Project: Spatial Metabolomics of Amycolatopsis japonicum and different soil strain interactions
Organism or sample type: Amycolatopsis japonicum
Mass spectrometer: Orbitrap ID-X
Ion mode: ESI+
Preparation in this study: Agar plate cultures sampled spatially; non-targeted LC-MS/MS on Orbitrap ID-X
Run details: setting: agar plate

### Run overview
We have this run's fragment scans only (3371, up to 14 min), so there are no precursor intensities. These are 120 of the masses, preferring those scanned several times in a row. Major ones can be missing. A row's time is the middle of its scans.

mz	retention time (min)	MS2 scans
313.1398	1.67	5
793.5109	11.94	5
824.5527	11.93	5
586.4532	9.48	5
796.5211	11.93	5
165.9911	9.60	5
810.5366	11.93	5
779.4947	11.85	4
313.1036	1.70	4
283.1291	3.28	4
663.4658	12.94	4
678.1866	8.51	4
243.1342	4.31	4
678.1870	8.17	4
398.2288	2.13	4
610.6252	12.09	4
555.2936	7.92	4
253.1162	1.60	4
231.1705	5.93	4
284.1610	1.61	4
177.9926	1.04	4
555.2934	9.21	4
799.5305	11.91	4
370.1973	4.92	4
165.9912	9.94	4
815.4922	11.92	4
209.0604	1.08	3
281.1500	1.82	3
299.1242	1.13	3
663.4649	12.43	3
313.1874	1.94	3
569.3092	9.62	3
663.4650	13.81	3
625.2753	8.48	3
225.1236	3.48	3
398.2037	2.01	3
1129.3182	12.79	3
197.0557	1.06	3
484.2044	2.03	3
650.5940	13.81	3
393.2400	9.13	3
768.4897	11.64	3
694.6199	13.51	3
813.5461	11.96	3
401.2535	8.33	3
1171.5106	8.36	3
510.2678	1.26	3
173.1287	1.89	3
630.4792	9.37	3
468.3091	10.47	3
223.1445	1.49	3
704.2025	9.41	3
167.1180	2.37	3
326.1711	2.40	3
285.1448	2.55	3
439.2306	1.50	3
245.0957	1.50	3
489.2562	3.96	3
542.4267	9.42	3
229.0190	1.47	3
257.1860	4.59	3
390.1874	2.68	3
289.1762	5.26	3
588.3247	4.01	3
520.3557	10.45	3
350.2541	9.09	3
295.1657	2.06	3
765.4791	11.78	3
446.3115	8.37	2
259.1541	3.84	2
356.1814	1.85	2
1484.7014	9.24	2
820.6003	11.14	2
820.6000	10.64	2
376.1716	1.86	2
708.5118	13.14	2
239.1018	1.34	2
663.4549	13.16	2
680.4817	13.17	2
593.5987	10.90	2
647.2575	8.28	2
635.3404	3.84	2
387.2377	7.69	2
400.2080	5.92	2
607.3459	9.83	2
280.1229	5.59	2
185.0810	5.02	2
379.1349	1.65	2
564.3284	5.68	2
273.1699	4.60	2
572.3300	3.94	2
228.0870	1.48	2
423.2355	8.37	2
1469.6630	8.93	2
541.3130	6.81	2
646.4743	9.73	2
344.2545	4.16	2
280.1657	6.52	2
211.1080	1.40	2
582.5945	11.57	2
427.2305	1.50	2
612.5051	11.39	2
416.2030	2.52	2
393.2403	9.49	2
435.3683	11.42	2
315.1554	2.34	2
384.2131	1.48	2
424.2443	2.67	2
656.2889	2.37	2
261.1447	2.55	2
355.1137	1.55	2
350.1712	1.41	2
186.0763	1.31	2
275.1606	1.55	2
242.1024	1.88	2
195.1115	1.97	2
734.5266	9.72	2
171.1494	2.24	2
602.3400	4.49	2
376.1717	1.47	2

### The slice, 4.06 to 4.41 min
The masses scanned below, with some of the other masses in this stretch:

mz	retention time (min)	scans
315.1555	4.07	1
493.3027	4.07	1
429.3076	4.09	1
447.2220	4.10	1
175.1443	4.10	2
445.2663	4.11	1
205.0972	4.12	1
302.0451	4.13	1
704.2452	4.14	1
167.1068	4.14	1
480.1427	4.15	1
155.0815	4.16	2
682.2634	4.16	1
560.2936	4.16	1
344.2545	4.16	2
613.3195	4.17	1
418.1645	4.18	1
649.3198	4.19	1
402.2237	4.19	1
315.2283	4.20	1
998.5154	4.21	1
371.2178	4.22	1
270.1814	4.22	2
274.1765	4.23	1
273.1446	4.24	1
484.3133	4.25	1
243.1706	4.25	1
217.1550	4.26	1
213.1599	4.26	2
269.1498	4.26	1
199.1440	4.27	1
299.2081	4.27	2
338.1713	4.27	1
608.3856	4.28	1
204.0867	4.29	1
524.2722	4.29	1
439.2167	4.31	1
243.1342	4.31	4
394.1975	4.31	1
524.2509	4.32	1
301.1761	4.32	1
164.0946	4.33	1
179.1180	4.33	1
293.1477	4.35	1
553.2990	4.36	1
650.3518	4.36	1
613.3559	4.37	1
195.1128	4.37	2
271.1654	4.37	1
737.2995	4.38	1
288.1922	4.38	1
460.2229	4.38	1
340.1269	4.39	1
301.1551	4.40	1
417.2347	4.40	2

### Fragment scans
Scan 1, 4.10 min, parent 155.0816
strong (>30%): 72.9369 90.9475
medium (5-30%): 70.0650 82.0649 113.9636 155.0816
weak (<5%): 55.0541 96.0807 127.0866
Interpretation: Peaks explained: 82.0649 C5H8N+, 70.0650 C4H8N+, 55.0541 C4H7+. Ion formula probably C7H11N2O2+. Some main peaks are unassigned, so the spectrum may be mixed.

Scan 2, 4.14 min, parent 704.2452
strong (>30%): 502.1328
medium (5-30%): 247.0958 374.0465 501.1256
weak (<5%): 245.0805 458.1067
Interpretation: Ranked ion formulas (unconfirmed): C36H38N3O12+, score 0.11.

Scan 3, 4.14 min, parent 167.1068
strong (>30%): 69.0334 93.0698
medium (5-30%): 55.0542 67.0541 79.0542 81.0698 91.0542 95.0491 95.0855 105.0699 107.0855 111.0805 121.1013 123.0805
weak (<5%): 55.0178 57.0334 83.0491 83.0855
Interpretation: Assigned ions: 121.1013 C9H13+, 93.0698 C7H9+, 69.0334 C4H5O+, 55.0542 C4H7+. The ion is C10H15O2+.

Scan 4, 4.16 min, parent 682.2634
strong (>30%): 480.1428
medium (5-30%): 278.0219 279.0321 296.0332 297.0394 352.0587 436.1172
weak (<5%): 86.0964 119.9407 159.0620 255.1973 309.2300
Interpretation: Ranked ion formulas (unconfirmed): C37H41NNaO10+, score 0.14.

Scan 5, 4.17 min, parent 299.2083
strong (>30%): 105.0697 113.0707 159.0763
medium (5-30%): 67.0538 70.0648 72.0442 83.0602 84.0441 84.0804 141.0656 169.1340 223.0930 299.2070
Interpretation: Fragments: 159.0763 C6H11N2O3+, 141.0656 C6H9N2O2+, 113.0707 C5H9N2O+, 105.0697 C8H9+, 84.0804 C5H10N+, 83.0602 C4H7N2+. Ion formula probably C14H27N4O3+.

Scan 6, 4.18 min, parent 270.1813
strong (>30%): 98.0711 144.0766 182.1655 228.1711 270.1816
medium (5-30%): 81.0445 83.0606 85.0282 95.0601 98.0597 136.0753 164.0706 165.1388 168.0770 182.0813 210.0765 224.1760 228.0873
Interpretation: Ion C13H24N3O3+, likely [M+H]+ of C13H23N3O3; structure open. Likely class: Carboxylic acids and derivatives.

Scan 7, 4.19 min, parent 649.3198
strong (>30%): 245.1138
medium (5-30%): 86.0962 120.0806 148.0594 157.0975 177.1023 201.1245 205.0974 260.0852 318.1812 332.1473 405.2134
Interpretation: Fragments with one fitting formula: 157.0975 C7H13N2O2+, 120.0806 C8H10N+, 86.0962 C5H12N+. Commonly read as 86.0962 (leucine or isoleucine immonium), though other structures fit.

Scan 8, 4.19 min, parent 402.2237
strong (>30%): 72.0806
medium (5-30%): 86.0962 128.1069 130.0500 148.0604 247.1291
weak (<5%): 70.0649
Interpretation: Assigned product ions: 247.1291 C10H19N2O5+, 148.0604 C5H10NO4+, 130.0500 C5H8NO3+, 128.1069 C7H14NO+, 86.0962 C5H12N+, 72.0806 C4H10N+. Ion C18H32N3O7+, likely [M+H]+ of C18H31N3O7; structure open.

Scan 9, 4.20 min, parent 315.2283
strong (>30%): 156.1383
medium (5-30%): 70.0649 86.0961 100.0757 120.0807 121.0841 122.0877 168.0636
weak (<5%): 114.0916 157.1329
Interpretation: Ion C16H31N2O4+, likely [M+H]+ of C16H30N2O4; structure open. Likely class: Carboxylic acids and derivatives.

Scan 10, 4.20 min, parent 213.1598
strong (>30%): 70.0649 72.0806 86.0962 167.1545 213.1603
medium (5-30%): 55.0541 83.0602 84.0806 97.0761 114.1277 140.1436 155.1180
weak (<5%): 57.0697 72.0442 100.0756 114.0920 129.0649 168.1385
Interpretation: Peaks explained: 167.1545 C10H19N2+, 114.1277 C7H16N+, 86.0962 C5H12N+, 83.0602 C4H7N2+, 72.0806 C4H10N+, 70.0649 C4H8N+. The ion is C11H21N2O2+. Likely class: Carboxylic acids and derivatives.

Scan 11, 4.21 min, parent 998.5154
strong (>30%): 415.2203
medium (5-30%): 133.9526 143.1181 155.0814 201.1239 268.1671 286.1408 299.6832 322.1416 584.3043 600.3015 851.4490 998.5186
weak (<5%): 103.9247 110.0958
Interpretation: Ion C48H72N9O14+, likely [2M+NH4]+ of C24H34N4O7; structure open. Another ion of the same compound would help confirm this.

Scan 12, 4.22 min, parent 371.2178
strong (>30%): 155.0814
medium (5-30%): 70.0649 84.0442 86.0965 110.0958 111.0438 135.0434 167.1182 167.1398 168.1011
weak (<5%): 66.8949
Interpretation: Ranked ion formulas (unconfirmed): C18H31N2O6+, score 0.81. The first would be C18H30N2O6 as [M+H]+. Fragments with one fitting formula: 167.1182 C9H15N2O+, 155.0814 C7H11N2O2+, 111.0438 C6H7O2+, 86.0965 C5H12N+, 84.0442 C4H6NO+.

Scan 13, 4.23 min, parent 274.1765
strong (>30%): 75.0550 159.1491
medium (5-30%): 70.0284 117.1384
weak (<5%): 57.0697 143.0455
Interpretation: Ranked ion formulas (unconfirmed): C12H24N3O4+, score 0.77. The first would be C12H23N3O4 as [M+H]+. If C12H24N3O4+: assigned product ions: 159.1491 C8H19N2O+, 117.1384 C6H17N2+, 75.0550 C2H7N2O+, 70.0284 C3H4NO+.

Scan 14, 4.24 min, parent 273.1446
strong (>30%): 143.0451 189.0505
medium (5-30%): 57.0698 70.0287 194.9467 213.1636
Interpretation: Ion formula probably C12H21N2O5+.

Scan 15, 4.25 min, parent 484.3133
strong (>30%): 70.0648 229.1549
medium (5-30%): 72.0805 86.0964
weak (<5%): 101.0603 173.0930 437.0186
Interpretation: Ion C23H42N5O6+, likely [M+H]+ of C23H41N5O6; structure open. Likely class: Polypeptides.

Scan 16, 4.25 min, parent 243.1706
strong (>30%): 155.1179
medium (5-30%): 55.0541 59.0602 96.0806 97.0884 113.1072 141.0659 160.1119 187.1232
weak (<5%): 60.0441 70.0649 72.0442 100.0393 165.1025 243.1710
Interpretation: Assigned ions: 155.1179 C8H15N2O+, 141.0659 C6H9N2O2+, 96.0806 C6H10N+. Ion C12H23N2O3+, likely [M+H]+ of C12H22N2O3; structure open.

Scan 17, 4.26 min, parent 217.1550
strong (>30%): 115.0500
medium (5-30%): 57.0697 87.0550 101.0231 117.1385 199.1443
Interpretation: Ion C10H21N2O3+, likely [M+H]+ of C10H20N2O3; structure open. Likely class: Fatty Acyls.

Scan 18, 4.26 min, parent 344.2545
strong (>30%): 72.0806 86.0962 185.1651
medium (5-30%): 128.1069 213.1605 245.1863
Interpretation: Fragments: 245.1863 C12H25N2O3+, 213.1605 C11H21N2O2+, 185.1651 C10H21N2O+, 128.1069 C7H14NO+, 86.0962 C5H12N+, 72.0806 C4H10N+. Ion C17H34N3O4+, likely [M+H]+ of C17H33N3O4; structure open. Likely class: Polypeptides.
Structure candidates for C17H33N3O4 [M+H]+, most likely first:
  Val-Ile-Ile, CCC(C)C(NC(=O)C(NC(=O)C(N)C(C)C)C(C)CC)C(=O)O, p=6%
  Val-Ile-Leu, CCC(C)C(NC(=O)C(N)C(C)C)C(=O)NC(CC(C)C)C(=O)O, p=4%
  Val-Leu-Ile, CCC(C)C(NC(=O)C(CC(C)C)NC(=O)C(N)C(C)C)C(=O)O, p=3%
  none of these, p=87%

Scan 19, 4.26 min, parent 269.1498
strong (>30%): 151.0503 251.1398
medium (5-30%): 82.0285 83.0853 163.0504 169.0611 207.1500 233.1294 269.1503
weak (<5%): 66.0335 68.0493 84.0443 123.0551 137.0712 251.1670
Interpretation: Assigned ions: 251.1398 C13H19N2O3+, 151.0503 C7H7N2O2+. Ion C13H21N2O4+, likely [M+H]+ of C13H20N2O4; structure open.

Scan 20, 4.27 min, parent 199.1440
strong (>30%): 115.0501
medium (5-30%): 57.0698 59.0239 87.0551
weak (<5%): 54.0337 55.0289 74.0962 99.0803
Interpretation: Appears at about the same time as scan 17, and together they fit one molecule, C10H20N2O3, as [M+H]+ there and [M+H-H2O]+ here. That would make the ion C10H19N2O2+.

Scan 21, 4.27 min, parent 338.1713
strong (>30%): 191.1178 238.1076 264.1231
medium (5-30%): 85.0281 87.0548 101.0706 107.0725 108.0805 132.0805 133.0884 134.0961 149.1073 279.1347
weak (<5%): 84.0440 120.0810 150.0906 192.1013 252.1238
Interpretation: Peaks explained: 264.1231 C14H18NO4+, 238.1076 C12H16NO4+, 191.1178 C11H15N2O+. Ion formula probably C16H24N3O5+.
Structure candidates for C16H23N3O5 [M+H]+, most likely first:
  Thr-Ala-Phe, CC(NC(=O)C(N)C(C)O)C(=O)NC(Cc1ccccc1)C(=O)O, p=7%
  Ala-Phe-Thr, CC(N)C(=O)NC(Cc1ccccc1)C(=O)NC(C(=O)O)C(C)O, p=4%
  none of these, p=89%

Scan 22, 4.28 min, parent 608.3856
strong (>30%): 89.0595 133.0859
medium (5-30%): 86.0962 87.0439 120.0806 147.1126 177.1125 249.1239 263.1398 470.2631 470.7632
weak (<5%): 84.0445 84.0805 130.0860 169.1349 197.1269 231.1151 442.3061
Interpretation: Likely HO-PEG13-OH, OCCOCCOCCOCCOCCOCCOCCOCCOCCOCCOCCOCCOCCO (C26H54O14, [M+NH4]+). Likely class: Organooxygen compounds.
Structure candidates for C26H54O14 [M+NH4]+, most likely first:
  HO-PEG13-OH, OCCOCCOCCOCCOCCOCCOCCOCCOCCOCCOCCOCCOCCO, p=80%
  none of these, p=20%

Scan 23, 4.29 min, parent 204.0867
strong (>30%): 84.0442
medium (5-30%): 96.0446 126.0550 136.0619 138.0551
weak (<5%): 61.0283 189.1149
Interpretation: The ion is C8H14NO5+. Likely class: Organooxygen compounds.

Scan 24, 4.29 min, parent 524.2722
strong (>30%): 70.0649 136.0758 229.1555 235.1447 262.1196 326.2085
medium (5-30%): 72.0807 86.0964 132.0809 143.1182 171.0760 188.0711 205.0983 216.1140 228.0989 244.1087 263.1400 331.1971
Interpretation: Fragments with one fitting formula: 136.0758 C8H10NO+, 132.0809 C9H10N+, 86.0964 C5H12N+, 72.0807 C4H10N+, 70.0649 C4H8N+. Commonly read as 136.0758 (tyrosine immonium), 86.0964 (leucine or isoleucine immonium), 70.0649 (proline immonium), though other structures fit.

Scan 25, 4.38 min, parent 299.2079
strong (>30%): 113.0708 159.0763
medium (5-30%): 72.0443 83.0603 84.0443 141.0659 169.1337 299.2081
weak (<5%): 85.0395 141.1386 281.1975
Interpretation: Ion formula probably C14H27N4O3+.

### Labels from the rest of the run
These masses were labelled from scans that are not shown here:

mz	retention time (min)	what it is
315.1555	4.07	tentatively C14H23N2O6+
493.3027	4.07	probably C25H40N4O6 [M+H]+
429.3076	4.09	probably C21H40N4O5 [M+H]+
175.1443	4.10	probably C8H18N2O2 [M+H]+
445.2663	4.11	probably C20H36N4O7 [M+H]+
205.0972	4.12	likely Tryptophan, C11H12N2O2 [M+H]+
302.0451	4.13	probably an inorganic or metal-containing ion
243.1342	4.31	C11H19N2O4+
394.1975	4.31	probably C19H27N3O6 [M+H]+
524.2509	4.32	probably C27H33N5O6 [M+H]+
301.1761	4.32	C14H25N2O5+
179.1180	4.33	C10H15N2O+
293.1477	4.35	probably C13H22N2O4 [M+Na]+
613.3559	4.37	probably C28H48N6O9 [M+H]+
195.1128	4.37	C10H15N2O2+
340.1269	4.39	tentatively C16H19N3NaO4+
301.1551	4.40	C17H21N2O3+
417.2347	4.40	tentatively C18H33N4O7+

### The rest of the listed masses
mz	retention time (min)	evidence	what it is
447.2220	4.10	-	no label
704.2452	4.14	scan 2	no label
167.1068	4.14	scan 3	C10H15O2+
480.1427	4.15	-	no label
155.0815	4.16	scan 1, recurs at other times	tentatively C7H11N2O2+ (the spectrum may be mixed) (perhaps background, or a peak's tail)
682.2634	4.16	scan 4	no label
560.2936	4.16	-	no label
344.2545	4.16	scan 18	probably C17H33N3O4 [M+H]+
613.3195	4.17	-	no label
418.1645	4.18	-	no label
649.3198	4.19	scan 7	no label
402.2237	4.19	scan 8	probably C18H31N3O7 [M+H]+
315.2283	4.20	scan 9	probably C16H30N2O4 [M+H]+
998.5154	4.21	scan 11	probably C24H34N4O7 [2M+NH4]+
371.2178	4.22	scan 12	no label
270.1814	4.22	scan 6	probably C13H23N3O3 [M+H]+
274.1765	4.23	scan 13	no label
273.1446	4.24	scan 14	tentatively C12H21N2O5+
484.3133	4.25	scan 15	probably C23H41N5O6 [M+H]+
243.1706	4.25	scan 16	probably C12H22N2O3 [M+H]+
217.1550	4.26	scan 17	probably C10H20N2O3 [M+H]+
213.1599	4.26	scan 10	C11H21N2O2+
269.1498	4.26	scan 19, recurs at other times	probably C13H20N2O4 [M+H]+ (perhaps background, or a peak's tail)
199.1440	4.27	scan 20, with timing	probably [M+H-H2O]+ of the molecule that gives 217.1550 (C10H20N2O3)
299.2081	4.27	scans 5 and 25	tentatively C14H27N4O3+
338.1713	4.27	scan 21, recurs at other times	tentatively C16H24N3O5+ (perhaps background, or a peak's tail)
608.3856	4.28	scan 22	likely HO-PEG13-OH, C26H54O14 [M+NH4]+, usually a lab contaminant
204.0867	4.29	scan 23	C8H14NO5+
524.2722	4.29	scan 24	no label
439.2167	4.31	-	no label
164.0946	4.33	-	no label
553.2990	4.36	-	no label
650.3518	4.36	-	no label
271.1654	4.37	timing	probably [M+H]+ of the molecule that gives 293.1477 (C13H22N2O4)
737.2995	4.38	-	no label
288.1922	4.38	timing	probably [M+NH4]+ of the molecule that gives 293.1477 (C13H22N2O4)
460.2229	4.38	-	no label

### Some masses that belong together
- At 4.26 min, 2 masses probably come from one molecule, C10H20N2O3: 217.1550 [M+H]+ and 199.1440 [M+H-H2O]+.
- At 4.35 min, 3 masses probably come from one molecule, C13H22N2O4: 293.1477 [M+Na]+, 271.1654 [M+H]+ and 288.1922 [M+NH4]+.